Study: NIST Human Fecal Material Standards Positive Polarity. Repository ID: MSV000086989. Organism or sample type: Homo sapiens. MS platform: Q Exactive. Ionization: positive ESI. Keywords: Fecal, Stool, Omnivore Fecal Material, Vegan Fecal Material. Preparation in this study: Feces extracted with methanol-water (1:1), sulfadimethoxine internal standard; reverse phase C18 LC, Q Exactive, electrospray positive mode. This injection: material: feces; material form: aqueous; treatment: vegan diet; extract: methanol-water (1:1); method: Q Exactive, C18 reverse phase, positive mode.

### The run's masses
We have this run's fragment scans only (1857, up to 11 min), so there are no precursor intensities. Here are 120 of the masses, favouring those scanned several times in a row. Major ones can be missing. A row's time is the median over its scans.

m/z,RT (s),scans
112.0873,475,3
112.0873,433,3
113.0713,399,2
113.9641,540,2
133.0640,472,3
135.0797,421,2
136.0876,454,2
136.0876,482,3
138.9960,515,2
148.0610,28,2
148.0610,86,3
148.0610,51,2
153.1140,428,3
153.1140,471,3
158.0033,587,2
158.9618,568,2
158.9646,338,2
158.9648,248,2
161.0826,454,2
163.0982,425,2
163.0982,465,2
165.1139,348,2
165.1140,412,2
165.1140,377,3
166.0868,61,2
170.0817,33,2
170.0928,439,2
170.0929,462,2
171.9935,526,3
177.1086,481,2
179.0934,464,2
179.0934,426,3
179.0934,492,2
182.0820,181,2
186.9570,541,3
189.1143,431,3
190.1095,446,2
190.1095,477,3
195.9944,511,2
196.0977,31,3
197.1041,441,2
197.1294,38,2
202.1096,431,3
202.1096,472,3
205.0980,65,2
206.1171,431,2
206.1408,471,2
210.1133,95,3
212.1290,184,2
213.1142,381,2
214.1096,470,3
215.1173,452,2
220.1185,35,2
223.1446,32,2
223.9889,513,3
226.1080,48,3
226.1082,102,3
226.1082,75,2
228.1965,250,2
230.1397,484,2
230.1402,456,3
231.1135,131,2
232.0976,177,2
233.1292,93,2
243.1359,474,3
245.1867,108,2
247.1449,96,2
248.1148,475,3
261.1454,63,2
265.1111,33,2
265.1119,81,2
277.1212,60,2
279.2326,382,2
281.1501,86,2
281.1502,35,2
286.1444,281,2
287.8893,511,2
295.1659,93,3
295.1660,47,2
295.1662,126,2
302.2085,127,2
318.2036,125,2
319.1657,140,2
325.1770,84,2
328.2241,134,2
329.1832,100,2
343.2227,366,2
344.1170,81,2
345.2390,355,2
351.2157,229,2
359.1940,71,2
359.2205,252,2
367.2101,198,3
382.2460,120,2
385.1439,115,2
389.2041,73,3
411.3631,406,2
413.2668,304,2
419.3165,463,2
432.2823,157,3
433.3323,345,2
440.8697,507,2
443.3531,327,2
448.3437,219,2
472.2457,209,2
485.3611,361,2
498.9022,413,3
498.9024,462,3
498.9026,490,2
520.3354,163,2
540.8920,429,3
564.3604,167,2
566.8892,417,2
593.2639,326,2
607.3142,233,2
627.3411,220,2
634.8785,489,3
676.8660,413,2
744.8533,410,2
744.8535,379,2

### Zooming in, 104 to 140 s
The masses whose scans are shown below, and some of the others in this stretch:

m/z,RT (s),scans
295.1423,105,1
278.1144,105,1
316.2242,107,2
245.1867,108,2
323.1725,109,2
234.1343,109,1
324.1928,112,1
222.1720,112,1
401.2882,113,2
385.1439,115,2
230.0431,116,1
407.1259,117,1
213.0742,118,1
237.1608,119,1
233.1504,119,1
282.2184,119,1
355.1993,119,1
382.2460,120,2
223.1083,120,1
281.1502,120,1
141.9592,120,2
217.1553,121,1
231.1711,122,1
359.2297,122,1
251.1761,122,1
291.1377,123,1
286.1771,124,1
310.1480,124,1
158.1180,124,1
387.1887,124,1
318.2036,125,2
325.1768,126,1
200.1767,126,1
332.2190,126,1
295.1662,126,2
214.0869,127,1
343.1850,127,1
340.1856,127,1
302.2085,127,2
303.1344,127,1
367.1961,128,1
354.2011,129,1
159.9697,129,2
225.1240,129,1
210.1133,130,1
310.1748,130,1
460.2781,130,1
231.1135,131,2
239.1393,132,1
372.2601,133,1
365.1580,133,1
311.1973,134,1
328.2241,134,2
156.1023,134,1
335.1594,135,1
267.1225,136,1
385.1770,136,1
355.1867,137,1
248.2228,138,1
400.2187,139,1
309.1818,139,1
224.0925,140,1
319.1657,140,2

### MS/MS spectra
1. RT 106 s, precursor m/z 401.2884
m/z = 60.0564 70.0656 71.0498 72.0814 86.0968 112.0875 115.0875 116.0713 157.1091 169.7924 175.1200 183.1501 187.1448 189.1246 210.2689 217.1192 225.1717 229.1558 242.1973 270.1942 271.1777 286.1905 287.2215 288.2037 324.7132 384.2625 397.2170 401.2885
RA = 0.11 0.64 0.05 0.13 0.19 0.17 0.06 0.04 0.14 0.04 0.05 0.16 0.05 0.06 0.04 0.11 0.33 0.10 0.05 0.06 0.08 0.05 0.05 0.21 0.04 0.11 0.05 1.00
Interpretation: [M+H]+ of C18H36N6O4; a weak lead is Arg-Ile-Ile, CCC(C)C(NC(=O)C(NC(=O)C(N)CCCN=C(N)N)C(C)CC)C(=O)O or something close to it. Likely class: Polypeptides.
Ranked candidates for C18H36N6O4 [M+H]+: 11% Arg-Ile-Ile, CCC(C)C(NC(=O)C(NC(=O)C(N)CCCN=C(N)N)C(C)CC)C(=O)O; 5% Arg-Leu-Ile, CCC(C)C(NC(=O)C(CC(C)C)NC(=O)C(N)CCCN=C(N)N)C(=O)O; 4% Arg-Leu-Leu, CC(C)CC(NC(=O)C(CC(C)C)NC(=O)C(N)CCCN=C(N)N)C(=O)O; 4% Arg-Ile-Leu, CCC(C)C(NC(=O)C(N)CCCN=C(N)N)C(=O)NC(CC(C)C)C(=O)O; 76% something else
Assigned peaks: 70.0656 = C4H8N+; 71.0498 = C4H7O+; 72.0814 = C4H10N+; 86.0968 = C5H12N+; 112.0875 = C5H10N3+; 115.0875 = C5H11N2O+; 116.0713 = C5H10NO2+; 157.1091 = C6H13N4O+; 175.1200 = C6H15N4O2+; 183.1501 = C10H19N2O+; 187.1448 = C9H19N2O2+; 189.1246 = C8H17N2O3+; 217.1192 = C9H17N2O4+; 225.1717 = C11H21N4O+; 229.1558 = C11H21N2O3+; 270.1942 = C12H24N5O2+; 271.1777 = C12H23N4O3+; 288.2037 = C12H26N5O3+; 384.2625 = C18H34N5O4+ loss of NH3; 401.2885 = C18H37N6O4+ precursor

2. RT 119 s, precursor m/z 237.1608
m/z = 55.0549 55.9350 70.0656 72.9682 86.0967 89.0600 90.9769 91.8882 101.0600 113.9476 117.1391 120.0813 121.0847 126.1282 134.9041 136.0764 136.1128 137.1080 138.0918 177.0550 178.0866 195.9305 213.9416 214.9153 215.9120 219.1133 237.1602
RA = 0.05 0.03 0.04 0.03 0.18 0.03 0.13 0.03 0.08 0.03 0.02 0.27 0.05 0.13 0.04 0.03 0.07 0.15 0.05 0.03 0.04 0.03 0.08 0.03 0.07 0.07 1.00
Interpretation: Ion formula probably C13H21N2O2+.
Assigned peaks: 55.0549 = C4H7+; 70.0656 = C4H8N+; 86.0967 = C5H12N+; 101.0600 = C5H9O2+; 117.1391 = C6H17N2+; 120.0813 = C8H10N+; 126.1282 = C8H16N+; 136.0764 = C8H10NO+; 136.1128 = C9H14N+; 137.1080 = C8H13N2+; 138.0918 = C8H12NO+ loss of C5H9NO; 178.0866 = C10H12NO2+ loss of C3H9N; 237.1602 = C13H21N2O2+ precursor

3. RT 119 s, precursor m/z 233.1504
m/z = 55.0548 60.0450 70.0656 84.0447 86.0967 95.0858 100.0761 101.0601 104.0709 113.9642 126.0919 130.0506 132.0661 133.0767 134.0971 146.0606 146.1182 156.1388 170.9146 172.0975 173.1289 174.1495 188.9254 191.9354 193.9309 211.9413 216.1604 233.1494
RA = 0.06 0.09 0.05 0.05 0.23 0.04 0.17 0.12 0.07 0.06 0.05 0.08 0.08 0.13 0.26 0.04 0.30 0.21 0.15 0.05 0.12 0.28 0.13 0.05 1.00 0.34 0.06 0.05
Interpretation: C10H21N2O4+; most likely C10H20N2O4 as [M+H]+. No structure assigned. Likely class: Carboxylic acids and derivatives. This scan alone may not settle the call.
Assigned peaks: 55.0548 = C4H7+; 60.0450 = C2H6NO+; 70.0656 = C4H8N+; 84.0447 = C4H6NO+; 86.0967 = C5H12N+; 100.0761 = C5H10NO+; 101.0601 = C5H9O2+; 104.0709 = C4H10NO2+; 126.0919 = C7H12NO+; 130.0506 = C5H8NO3+; 132.0661 = C5H10NO3+; 133.0767 = C8H9N2+; 134.0971 = C9H12N+; 146.1182 = C7H16NO2+ loss of C3H5NO2; 156.1388 = C9H18NO+ loss of CH3NO3; 172.0975 = C8H14NO3+ loss of C2H7NO; 173.1289 = C8H17N2O2+ loss of C2H4O2; 174.1495 = C9H20NO2+ loss of CHNO2; 233.1494 = C10H21N2O4+ precursor

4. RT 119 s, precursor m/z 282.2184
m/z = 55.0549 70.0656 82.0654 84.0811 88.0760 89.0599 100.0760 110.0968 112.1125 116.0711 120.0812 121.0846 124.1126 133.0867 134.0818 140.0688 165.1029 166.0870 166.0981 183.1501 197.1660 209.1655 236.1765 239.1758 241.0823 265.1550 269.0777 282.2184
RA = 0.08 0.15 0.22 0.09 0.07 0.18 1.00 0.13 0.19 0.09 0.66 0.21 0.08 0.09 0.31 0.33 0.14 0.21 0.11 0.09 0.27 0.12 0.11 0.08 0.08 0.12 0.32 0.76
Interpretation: The ion is C15H28N3O2+. This scan alone may not settle the call.
Assigned peaks: 55.0549 = C4H7+; 70.0656 = C4H8N+; 82.0654 = C5H8N+; 84.0811 = C5H10N+; 88.0760 = C4H10NO+; 100.0760 = C5H10NO+; 110.0968 = C7H12N+; 112.1125 = C7H14N+; 116.0711 = C5H10NO2+; 120.0812 = C8H10N+; 124.1126 = C8H14N+; 165.1029 = C9H13N2O+; 166.0870 = C9H12NO2+; 166.0981 = C8H12N3O+; 183.1501 = C10H19N2O+ loss of C5H9NO; 197.1660 = C11H21N2O+ loss of C4H7NO; 209.1655 = C12H21N2O+ loss of C3H7NO; 236.1765 = C13H22N3O+ loss of C2H6O; 239.1758 = C13H23N2O2+ loss of C2H5N; 282.2184 = C15H28N3O2+ precursor

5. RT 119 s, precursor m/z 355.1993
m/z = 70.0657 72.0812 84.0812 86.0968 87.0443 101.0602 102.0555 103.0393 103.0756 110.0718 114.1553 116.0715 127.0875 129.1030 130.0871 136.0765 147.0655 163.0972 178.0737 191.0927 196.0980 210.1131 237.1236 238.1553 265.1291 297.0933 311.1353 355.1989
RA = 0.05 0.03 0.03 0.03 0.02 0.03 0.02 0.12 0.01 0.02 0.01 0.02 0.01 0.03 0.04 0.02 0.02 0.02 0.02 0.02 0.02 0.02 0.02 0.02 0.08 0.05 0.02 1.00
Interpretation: Ion formula probably C16H27N4O5+. This scan alone may not settle the call.
Assigned peaks: 70.0657 = C4H8N+; 72.0812 = C4H10N+; 84.0812 = C5H10N+; 86.0968 = C5H12N+; 87.0443 = C4H7O2+; 101.0602 = C5H9O2+; 102.0555 = C4H8NO2+; 103.0393 = C4H7O3+; 103.0756 = C5H11O2+; 110.0718 = C5H8N3+; 116.0715 = C5H10NO2+; 127.0875 = C6H11N2O+; 129.1030 = C6H13N2O+; 130.0871 = C6H12NO2+; 136.0765 = C8H10NO+; 147.0655 = C6H11O4+; 163.0972 = C7H15O4+; 178.0737 = C9H10N2O2+•; 196.0980 = C10H14NO3+; 210.1131 = C11H16NO3+; 237.1236 = C12H17N2O3+; 238.1553 = C12H20N3O2+; 311.1353 = C13H19N4O5+ loss of C3H8; 355.1989 = C16H27N4O5+ precursor

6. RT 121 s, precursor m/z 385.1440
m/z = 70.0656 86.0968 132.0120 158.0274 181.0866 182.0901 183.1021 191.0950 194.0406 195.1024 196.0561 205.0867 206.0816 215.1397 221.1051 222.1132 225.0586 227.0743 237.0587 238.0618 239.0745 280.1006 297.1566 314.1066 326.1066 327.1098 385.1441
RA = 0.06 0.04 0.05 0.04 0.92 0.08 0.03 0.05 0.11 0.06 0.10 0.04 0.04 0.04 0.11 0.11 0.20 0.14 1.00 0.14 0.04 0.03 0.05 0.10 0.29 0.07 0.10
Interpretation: C17H25N2O6S+; most likely C17H24N2O6S as [M+H]+. No structure assigned.
Assigned peaks: 70.0656 = C4H8N+; 86.0968 = C5H12N+; 132.0120 = C4H6NO2S+; 181.0866 = C10H13O3+; 194.0406 = C10H10O2S+•; 195.1024 = C11H15O3+; 205.0867 = C12H13O3+; 215.1397 = C10H19N2O3+; 221.1051 = C12H15NO3+•; 222.1132 = C12H16NO3+; 225.0586 = C11H13O3S+; 227.0743 = C11H15O3S+; 237.0587 = C12H13O3S+; 314.1066 = C14H20NO5S+ loss of C3H5NO; 326.1066 = C15H20NO5S+ loss of C2H5NO; 385.1441 = C17H25N2O6S+ precursor

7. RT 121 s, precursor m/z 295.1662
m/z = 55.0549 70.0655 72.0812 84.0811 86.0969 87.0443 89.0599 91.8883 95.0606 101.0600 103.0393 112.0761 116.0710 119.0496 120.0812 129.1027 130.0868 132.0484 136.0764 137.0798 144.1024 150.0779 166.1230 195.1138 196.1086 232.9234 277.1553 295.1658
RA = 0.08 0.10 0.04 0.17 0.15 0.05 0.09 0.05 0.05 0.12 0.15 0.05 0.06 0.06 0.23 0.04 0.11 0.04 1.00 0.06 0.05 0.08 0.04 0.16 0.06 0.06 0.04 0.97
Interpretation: Likely H-Tyr-Ile-OH, CCC(C)C(NC(=O)C(N)Cc1ccc(O)cc1)C(=O)O or a close isomer (C15H22N2O4, [M+H]+). Likely class: Carboxylic acids and derivatives.
Ranked candidates for C15H22N2O4 [M+H]+: 32% H-Tyr-Ile-OH, CCC(C)C(NC(=O)C(N)Cc1ccc(O)cc1)C(=O)O; 8% 2-(6-aminohexanoylamino)-3-(4-hydroxyphenyl)propanoic acid, NCCCCCC(=O)NC(Cc1ccc(O)cc1)C(=O)O; 8% H-Tyr-Leu-OH, CC(C)CC(NC(=O)C(N)Cc1ccc(O)cc1)C(=O)O; 52% something else
Assigned peaks: 55.0549 = C4H7+; 70.0655 = C4H8N+; 72.0812 = C4H10N+; 84.0811 = C5H10N+; 86.0969 = C5H12N+; 87.0443 = C4H7O2+; 95.0606 = C5H7N2+; 101.0600 = C5H9O2+; 103.0393 = C4H7O3+; 112.0761 = C6H10NO+; 116.0710 = C5H10NO2+; 119.0496 = C8H7O+; 120.0812 = C8H10N+; 130.0868 = C6H12NO2+; 136.0764 = C8H10NO+; 144.1024 = C7H14NO2+; 166.1230 = C10H16NO+; 195.1138 = C10H15N2O2+; 277.1553 = C15H21N2O3+ loss of H2O; 295.1658 = C15H23N2O4+ precursor

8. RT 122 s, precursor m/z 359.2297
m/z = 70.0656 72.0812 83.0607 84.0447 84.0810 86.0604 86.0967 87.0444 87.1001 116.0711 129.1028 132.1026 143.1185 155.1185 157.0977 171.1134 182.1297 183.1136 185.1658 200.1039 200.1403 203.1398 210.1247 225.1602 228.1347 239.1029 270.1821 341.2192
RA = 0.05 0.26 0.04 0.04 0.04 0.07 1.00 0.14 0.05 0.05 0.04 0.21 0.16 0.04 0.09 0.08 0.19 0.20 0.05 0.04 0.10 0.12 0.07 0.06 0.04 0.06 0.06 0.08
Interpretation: [M+H]+ of C16H30N4O5; a weak lead is Gln-Val-Leu, CC(C)CC(NC(=O)C(NC(=O)C(N)CCC(N)=O)C(C)C)C(=O)O or something close to it.
Ranked candidates for C16H30N4O5 [M+H]+: 33% Gln-Val-Leu, CC(C)CC(NC(=O)C(NC(=O)C(N)CCC(N)=O)C(C)C)C(=O)O; 12% Gln-Val-Ile, CCC(C)C(NC(=O)C(NC(=O)C(N)CCC(N)=O)C(C)C)C(=O)O; 55% something else
Assigned peaks: 70.0656 = C4H8N+; 72.0812 = C4H10N+; 84.0810 = C5H10N+; 86.0604 = C4H8NO+; 86.0967 = C5H12N+; 87.0444 = C4H7O2+; 116.0711 = C5H10NO2+; 132.1026 = C6H14NO2+; 143.1185 = C7H15N2O+; 155.1185 = C8H15N2O+; 157.0977 = C7H13N2O2+; 171.1134 = C8H15N2O2+; 182.1297 = C9H16N3O+; 183.1136 = C9H15N2O2+; 185.1658 = C10H21N2O+; 200.1403 = C9H18N3O2+; 203.1398 = C9H19N2O3+; 210.1247 = C10H16N3O2+; 225.1602 = C12H21N2O2+; 228.1347 = C10H18N3O3+; 270.1821 = C13H24N3O3+ loss of C3H7NO2; 341.2192 = C16H29N4O4+ loss of H2O

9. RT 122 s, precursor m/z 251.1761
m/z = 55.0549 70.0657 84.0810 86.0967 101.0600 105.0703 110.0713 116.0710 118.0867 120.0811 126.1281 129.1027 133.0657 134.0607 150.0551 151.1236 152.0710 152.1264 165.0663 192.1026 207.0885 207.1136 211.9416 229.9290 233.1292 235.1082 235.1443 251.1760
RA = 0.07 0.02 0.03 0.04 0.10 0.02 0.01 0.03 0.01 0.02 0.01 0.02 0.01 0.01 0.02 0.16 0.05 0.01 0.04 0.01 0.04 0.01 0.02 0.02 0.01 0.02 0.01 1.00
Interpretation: Ion formula probably C14H23N2O2+.
Assigned peaks: 55.0549 = C4H7+; 70.0657 = C4H8N+; 84.0810 = C5H10N+; 86.0967 = C5H12N+; 101.0600 = C5H9O2+; 105.0703 = C8H9+; 116.0710 = C5H10NO2+; 118.0867 = C5H12NO2+; 120.0811 = C8H10N+; 126.1281 = C8H16N+; 129.1027 = C6H13N2O+; 133.0657 = C9H9O+; 134.0607 = C8H8NO+; 150.0551 = C8H8NO2+; 151.1236 = C9H15N2+; 152.0710 = C8H10NO2+ loss of C6H13N; 165.0663 = C8H9N2O2+ loss of C6H14; 192.1026 = C11H14NO2+ loss of C3H9N; 207.1136 = C11H15N2O2+ loss of C3H8; 235.1443 = C13H19N2O2+ loss of CH4; 251.1760 = C14H23N2O2+ precursor

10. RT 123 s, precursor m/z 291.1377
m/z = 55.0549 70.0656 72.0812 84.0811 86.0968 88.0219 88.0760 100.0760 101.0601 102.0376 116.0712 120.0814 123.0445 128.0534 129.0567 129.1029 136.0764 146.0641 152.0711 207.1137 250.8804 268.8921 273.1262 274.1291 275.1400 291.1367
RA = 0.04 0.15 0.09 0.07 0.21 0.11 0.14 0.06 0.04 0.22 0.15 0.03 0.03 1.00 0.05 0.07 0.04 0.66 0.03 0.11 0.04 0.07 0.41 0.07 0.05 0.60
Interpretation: Losses from the precursor: H2O to 273.1262. By mass alone: 129.1029 C6H13N2O+, 116.0712 C5H10NO2+, 100.0760 C5H10NO+, 88.0760 C4H10NO+, 86.0968 C5H12N+, 84.0811 C5H10N+, 72.0812 C4H10N+, 70.0656 C4H8N+. Possible markers: 86.0968 (leucine or isoleucine immonium).

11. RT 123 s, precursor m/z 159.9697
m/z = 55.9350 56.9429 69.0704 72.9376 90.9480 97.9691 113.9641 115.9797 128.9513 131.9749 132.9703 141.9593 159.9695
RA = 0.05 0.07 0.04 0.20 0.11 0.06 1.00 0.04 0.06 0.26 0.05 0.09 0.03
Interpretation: Reads as inorganic or metal-containing ion.

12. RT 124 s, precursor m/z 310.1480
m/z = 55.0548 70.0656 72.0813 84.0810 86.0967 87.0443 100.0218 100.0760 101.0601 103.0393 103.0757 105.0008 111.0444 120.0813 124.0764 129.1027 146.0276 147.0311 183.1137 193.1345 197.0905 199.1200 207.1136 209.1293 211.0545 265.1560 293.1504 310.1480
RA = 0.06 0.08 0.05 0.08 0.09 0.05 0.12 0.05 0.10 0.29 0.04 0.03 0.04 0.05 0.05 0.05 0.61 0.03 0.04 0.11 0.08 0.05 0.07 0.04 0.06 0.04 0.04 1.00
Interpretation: By mass alone: 129.1027 C6H13N2O+, 124.0764 C7H10NO+, 120.0813 C8H10N+, 111.0444 C6H7O2+, 103.0757 C5H11O2+, 103.0393 C4H7O3+, 101.0601 C5H9O2+, 100.0760 C5H10NO+, 87.0443 C4H7O2+, 86.0967 C5H12N+, 84.0810 C5H10N+, 72.0813 C4H10N+, 70.0656 C4H8N+, 55.0548 C4H7+. Candidate ion formulas, none certain: C16H24NO3S+ 0.41.

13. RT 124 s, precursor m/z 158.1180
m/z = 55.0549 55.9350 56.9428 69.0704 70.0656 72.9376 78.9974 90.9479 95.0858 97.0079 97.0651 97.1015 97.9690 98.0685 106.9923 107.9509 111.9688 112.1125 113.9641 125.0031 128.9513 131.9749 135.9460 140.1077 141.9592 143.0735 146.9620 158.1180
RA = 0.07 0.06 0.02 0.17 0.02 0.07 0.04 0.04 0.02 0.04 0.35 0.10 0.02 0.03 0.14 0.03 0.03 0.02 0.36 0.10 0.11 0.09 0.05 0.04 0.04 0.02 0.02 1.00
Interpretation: C8H16NO2+; most likely C8H15NO2 as [M+H]+. No structure assigned.

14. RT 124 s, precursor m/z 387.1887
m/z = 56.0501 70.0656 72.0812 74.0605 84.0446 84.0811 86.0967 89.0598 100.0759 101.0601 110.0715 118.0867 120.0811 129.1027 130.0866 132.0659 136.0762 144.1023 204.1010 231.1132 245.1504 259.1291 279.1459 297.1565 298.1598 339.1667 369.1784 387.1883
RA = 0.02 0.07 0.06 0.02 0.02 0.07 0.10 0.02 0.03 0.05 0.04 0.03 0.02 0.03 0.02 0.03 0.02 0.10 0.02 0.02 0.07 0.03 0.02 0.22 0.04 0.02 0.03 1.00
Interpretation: Ion formula probably C16H27N4O7+.
Assigned peaks: 56.0501 = C3H6N+; 70.0656 = C4H8N+; 72.0812 = C4H10N+; 74.0605 = C3H8NO+; 84.0446 = C4H6NO+; 84.0811 = C5H10N+; 86.0967 = C5H12N+; 89.0598 = C4H9O2+; 100.0759 = C5H10NO+; 101.0601 = C5H9O2+; 110.0715 = C5H8N3+; 118.0867 = C5H12NO2+; 120.0811 = C8H10N+; 129.1027 = C6H13N2O+; 130.0866 = C6H12NO2+; 132.0659 = C5H10NO3+; 136.0762 = C8H10NO+; 144.1023 = C7H14NO2+; 231.1132 = C13H15N2O2+; 245.1504 = C11H21N2O4+; 259.1291 = C11H19N2O5+; 279.1459 = C13H19N4O3+; 297.1565 = C13H21N4O4+ loss of C3H6O3; 339.1667 = C15H23N4O5+ loss of CH4O2; 369.1784 = C16H25N4O6+ loss of H2O; 387.1883 = C16H27N4O7+ precursor

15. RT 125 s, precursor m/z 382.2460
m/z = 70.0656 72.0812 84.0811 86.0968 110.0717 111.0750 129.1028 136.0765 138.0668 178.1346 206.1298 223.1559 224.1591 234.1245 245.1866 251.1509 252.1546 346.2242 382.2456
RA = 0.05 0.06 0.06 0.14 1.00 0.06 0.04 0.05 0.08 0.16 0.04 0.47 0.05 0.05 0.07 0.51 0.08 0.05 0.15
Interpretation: C18H32N5O4+; most likely C18H31N5O4 as [M+H]+. No structure assigned. Likely class: Polypeptides.
Ranked candidates for C18H31N5O4 [M+H]+: 16% CC(C)CC(NC(=O)C(CC(C)C)NC(=O)C(N)Cc1cnc[nH]1)C(=O)O; 8% CCC(C)C(NC(=O)C(CC(C)C)NC(=O)C(N)Cc1cnc[nH]1)C(=O)O; 8% CCC(C)C(NC(=O)C(NC(=O)C(N)Cc1cnc[nH]1)C(C)CC)C(=O)O; 6% CCC(C)C(NC(=O)C(N)Cc1cnc[nH]1)C(=O)NC(CC(C)C)C(=O)O; 62% something else
Assigned peaks: 70.0656 = C4H8N+; 72.0812 = C4H10N+; 84.0811 = C5H10N+; 86.0968 = C5H12N+; 110.0717 = C5H8N3+; 136.0765 = C8H10NO+; 138.0668 = C6H8N3O+; 178.1346 = C10H16N3+; 223.1559 = C11H19N4O+; 234.1245 = C12H16N3O2+; 245.1866 = C12H25N2O3+; 251.1509 = C12H19N4O2+; 346.2242 = C18H28N5O2+ loss of 2 H2O; 382.2456 = C18H32N5O4+ precursor

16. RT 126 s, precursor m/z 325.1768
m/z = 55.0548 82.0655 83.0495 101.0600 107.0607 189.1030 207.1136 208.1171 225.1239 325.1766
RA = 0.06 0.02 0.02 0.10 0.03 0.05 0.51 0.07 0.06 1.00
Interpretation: Candidate ion formulas, none certain: C16H25N2O5+ 0.87. Top candidate: [M+H]+ of C16H24N2O5. Assuming C16H25N2O5+: assigned product ions: 225.1239 C11H17N2O3+, 207.1136 C11H15N2O2+, 189.1030 C11H13N2O+, 107.0607 C6H7N2+, 101.0600 C5H9O2+, 83.0495 C5H7O+, 55.0548 C4H7+.

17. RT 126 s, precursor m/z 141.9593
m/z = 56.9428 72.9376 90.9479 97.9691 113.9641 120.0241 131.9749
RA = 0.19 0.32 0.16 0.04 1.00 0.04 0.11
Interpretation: Reads as inorganic or metal-containing ion.

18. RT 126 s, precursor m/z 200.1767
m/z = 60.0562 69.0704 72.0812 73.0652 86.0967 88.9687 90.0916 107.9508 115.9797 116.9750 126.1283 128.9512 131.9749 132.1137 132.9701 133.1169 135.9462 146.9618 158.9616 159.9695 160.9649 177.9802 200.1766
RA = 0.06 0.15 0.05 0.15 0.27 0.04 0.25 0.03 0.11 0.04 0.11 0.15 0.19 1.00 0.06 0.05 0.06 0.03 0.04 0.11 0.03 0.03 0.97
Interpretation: C10H22N3O+; most likely C10H21N3O as [M+H]+. No structure assigned.
Ranked candidates for C10H21N3O [M+H]+: 12% CC(C)=CCN(CCCCO)C(=N)N (in silico); 88% something else
Assigned peaks: 69.0704 = C5H9+; 72.0812 = C4H10N+; 73.0652 = C4H9O+; 86.0967 = C5H12N+; 90.0916 = C4H12NO+; 126.1283 = C8H16N+ loss of C2H6N2O; 132.1137 = C5H14N3O+ loss of C5H8; 200.1766 = C10H22N3O+ precursor

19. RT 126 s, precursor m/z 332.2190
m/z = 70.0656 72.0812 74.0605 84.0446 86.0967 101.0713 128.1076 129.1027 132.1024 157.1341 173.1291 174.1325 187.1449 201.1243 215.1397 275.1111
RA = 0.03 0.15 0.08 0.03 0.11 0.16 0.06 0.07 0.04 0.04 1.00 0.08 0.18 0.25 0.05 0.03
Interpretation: C15H30N3O5+; most likely C15H29N3O5 as [M+H]+. No structure assigned.
Ranked candidates for C15H29N3O5 [M+H]+: 20% Thr-Val-Leu, CC(C)CC(NC(=O)C(NC(=O)C(N)C(C)O)C(C)C)C(=O)O; 14% Thr-Val-Ile, CCC(C)C(NC(=O)C(NC(=O)C(N)C(C)O)C(C)C)C(=O)O; 66% something else
Assigned peaks: 72.0812 = C4H10N+; 74.0605 = C3H8NO+; 86.0967 = C5H12N+; 101.0713 = C4H9N2O+; 128.1076 = C7H14NO+; 129.1027 = C6H13N2O+; 157.1341 = C8H17N2O+; 173.1291 = C8H17N2O2+; 187.1449 = C9H19N2O2+; 201.1243 = C9H17N2O3+; 215.1397 = C10H19N2O3+

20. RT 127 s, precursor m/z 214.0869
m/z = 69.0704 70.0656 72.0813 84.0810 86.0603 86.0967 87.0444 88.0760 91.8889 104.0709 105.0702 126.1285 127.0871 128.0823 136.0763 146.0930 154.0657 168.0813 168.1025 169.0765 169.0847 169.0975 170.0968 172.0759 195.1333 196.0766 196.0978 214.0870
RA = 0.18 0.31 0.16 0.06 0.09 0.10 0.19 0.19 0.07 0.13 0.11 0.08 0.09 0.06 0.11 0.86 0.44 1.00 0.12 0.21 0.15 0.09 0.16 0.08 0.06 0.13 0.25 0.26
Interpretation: The ion is C13H12NO2+. This scan alone may not settle the call.

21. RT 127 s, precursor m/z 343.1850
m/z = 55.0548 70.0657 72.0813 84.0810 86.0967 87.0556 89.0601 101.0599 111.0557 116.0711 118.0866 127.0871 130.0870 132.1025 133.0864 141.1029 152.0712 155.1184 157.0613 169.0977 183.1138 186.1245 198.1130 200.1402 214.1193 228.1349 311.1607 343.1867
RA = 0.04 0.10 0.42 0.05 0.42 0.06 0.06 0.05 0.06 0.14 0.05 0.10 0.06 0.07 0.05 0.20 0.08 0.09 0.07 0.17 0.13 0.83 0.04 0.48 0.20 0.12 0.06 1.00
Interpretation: By mass alone: 169.0977 C8H13N2O2+, 157.0613 C6H9N2O3+, 155.1184 C8H15N2O+, 152.0712 C8H10NO2+, 141.1029 C7H13N2O+, 133.0864 C6H13O3+, 132.1025 C6H14NO2+, 130.0870 C6H12NO2+, 127.0871 C6H11N2O+, 118.0866 C5H12NO2+, 116.0711 C5H10NO2+, 111.0557 C5H7N2O+, 101.0599 C5H9O2+, 89.0601 C4H9O2+, 87.0556 C3H7N2O+, 86.0967 C5H12N+, 84.0810 C5H10N+, 72.0813 C4H10N+, 70.0657 C4H8N+. Possible markers: 86.0967 (leucine or isoleucine immonium).

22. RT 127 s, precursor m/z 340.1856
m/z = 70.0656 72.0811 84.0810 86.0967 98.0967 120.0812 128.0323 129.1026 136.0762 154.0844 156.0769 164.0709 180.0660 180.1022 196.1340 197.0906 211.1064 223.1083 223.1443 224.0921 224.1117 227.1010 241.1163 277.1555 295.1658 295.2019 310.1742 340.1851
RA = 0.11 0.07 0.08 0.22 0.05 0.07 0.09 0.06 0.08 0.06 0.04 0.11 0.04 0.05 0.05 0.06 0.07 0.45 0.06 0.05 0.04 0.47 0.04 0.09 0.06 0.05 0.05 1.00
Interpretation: C14H27N3NaO5+; most likely C14H27N3O5 as [M+Na]+. No structure assigned.
Assigned peaks: 70.0656 = C4H8N+; 72.0811 = C4H10N+; 84.0810 = C5H10N+; 86.0967 = C5H12N+; 98.0967 = C6H12N+; 120.0812 = C8H10N+; 128.0323 = C3H7NNaO3+; 129.1026 = C6H13N2O+; 136.0762 = C8H10NO+; 154.0844 = C6H13NNaO2+; 156.0769 = C6H10N3O2+; 164.0709 = C9H10NO2+; 180.0660 = C9H10NO3+; 180.1022 = C10H14NO2+; 196.1340 = C11H18NO2+; 197.0906 = C7H14N2NaO3+; 211.1064 = C8H16N2NaO3+; 223.1083 = C11H15N2O3+; 223.1443 = C12H19N2O2+; 224.0921 = C11H14NO4+; 227.1010 = C8H16N2NaO4+; 241.1163 = C9H18N2NaO4+ loss of C5H9NO; 310.1742 = C13H25N3NaO4+ loss of CH2O; 340.1851 = C14H27N3NaO5+ precursor

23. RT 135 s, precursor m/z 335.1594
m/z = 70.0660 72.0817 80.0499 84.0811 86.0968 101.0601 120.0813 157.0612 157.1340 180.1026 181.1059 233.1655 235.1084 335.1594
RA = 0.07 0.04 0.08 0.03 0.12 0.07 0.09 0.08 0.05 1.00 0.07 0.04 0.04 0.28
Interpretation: By mass alone: 157.0612 C6H9N2O3+, 120.0813 C8H10N+, 101.0601 C5H9O2+, 86.0968 C5H12N+, 80.0499 C5H6N+.

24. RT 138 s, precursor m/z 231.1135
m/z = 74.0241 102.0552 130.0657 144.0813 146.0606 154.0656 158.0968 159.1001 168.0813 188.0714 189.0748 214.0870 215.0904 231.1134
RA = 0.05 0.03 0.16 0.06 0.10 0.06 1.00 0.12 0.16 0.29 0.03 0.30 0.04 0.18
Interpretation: Neutral formula C13H14N2O2 ([M+H]+); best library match Tetrahydroharman-3-carboxylic acid, SMILES CC1NC(C(=O)O)Cc2c1[nH]c1ccccc21. Stereochemistry is not determined.
Assigned peaks: 74.0241 = C2H4NO2+; 102.0552 = C4H8NO2+; 130.0657 = C9H8N+ indolylmethyl (quinolinium); 144.0813 = C10H10N+ loss of C3H5NO2; 146.0606 = C9H8NO+ loss of C4H7NO; 154.0656 = C11H8N+ loss of C2H7NO2; 158.0968 = C11H12N+ loss of C2H3NO2; 168.0813 = C12H10N+ loss of CH5NO2; 188.0714 = C11H10NO2+ loss of C2H5N; 214.0870 = C13H12NO2+ loss of NH3; 231.1134 = C13H15N2O2+ precursor

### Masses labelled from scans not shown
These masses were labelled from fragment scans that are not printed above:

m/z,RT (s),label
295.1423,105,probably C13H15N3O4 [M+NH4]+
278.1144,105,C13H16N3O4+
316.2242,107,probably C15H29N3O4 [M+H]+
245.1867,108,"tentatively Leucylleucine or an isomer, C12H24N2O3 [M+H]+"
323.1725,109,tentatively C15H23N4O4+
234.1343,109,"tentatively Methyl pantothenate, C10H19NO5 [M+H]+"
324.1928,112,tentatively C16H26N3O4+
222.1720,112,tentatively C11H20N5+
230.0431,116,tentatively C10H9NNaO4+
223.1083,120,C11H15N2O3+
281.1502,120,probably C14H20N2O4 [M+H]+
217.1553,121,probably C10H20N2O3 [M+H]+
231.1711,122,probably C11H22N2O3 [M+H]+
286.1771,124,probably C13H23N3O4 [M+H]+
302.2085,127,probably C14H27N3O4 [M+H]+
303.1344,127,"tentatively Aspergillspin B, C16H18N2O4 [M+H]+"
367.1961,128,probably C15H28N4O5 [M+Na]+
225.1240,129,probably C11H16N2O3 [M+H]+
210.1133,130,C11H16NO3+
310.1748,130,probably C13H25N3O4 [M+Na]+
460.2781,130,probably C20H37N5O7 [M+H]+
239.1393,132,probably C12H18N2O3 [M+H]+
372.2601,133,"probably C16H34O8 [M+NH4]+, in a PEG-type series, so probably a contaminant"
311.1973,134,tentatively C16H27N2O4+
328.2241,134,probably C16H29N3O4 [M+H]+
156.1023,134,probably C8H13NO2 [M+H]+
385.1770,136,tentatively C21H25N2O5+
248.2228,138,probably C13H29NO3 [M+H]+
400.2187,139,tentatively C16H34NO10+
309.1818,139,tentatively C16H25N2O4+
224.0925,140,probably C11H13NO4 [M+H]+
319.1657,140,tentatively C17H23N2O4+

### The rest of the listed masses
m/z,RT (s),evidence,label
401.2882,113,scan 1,"tentatively Arg-Ile-Ile or an isomer, C18H36N6O4 [M+H]+"
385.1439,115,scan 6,probably C17H24N2O6S [M+H]+
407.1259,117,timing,probably [M+Na]+ of the molecule that gives 385.1439 (C17H24N2O6S)
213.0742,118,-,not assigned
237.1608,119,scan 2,tentatively C13H21N2O2+
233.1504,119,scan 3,probably C10H20N2O4 [M+H]+
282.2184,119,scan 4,probably C15H28N3O2+
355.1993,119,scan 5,tentatively C16H27N4O5+
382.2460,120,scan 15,probably C18H31N5O4 [M+H]+
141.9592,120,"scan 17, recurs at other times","probably an inorganic or metal-containing ion (perhaps background, or a peak's tail)"
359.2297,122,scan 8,"tentatively Gln-Val-Leu or an isomer, C16H30N4O5 [M+H]+"
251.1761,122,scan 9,tentatively C14H23N2O2+
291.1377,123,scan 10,not assigned
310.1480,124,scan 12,not assigned
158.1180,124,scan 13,probably C8H15NO2 [M+H]+
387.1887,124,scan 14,tentatively C16H27N4O7+
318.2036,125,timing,probably [M+H]+ of the molecule that gives 340.1856 (C14H27N3O5)
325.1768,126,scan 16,not assigned
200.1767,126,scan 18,probably C10H21N3O [M+H]+
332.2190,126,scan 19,probably C15H29N3O5 [M+H]+
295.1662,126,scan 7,"likely H-Tyr-Ile-OH or an isomer, C15H22N2O4 [M+H]+"
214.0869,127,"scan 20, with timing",probably [M+H-NH3]+ of the molecule that gives 231.1135 (putatively Tetrahydroharman-3-carboxylic acid)
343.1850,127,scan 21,not assigned
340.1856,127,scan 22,probably C14H27N3O5 [M+Na]+
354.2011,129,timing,probably [M+Na]+ of the molecule that gives 332.2190 (C15H29N3O5)
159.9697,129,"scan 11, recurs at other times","probably an inorganic or metal-containing ion (perhaps background, or a peak's tail)"
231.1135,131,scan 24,"putatively Tetrahydroharman-3-carboxylic acid, C13H14N2O2 [M+H]+"
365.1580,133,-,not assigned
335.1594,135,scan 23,not assigned
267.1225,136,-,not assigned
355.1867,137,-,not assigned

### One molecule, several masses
- At 115 s, 2 masses probably come from one molecule, C17H24N2O6S: 385.1439 [M+H]+ and 407.1259 [M+Na]+.
- At 126 s, 2 masses probably come from one molecule, C15H29N3O5: 332.2190 [M+H]+ and 354.2011 [M+Na]+.
- At 127 s, 2 masses probably come from one molecule, C14H27N3O5: 340.1856 [M+Na]+ and 318.2036 [M+H]+.
- At 131 s, 2 masses probably come from one molecule, putatively Tetrahydroharman-3-carboxylic acid (C13H14N2O2): 231.1135 [M+H]+ and 214.0869 [M+H-NH3]+.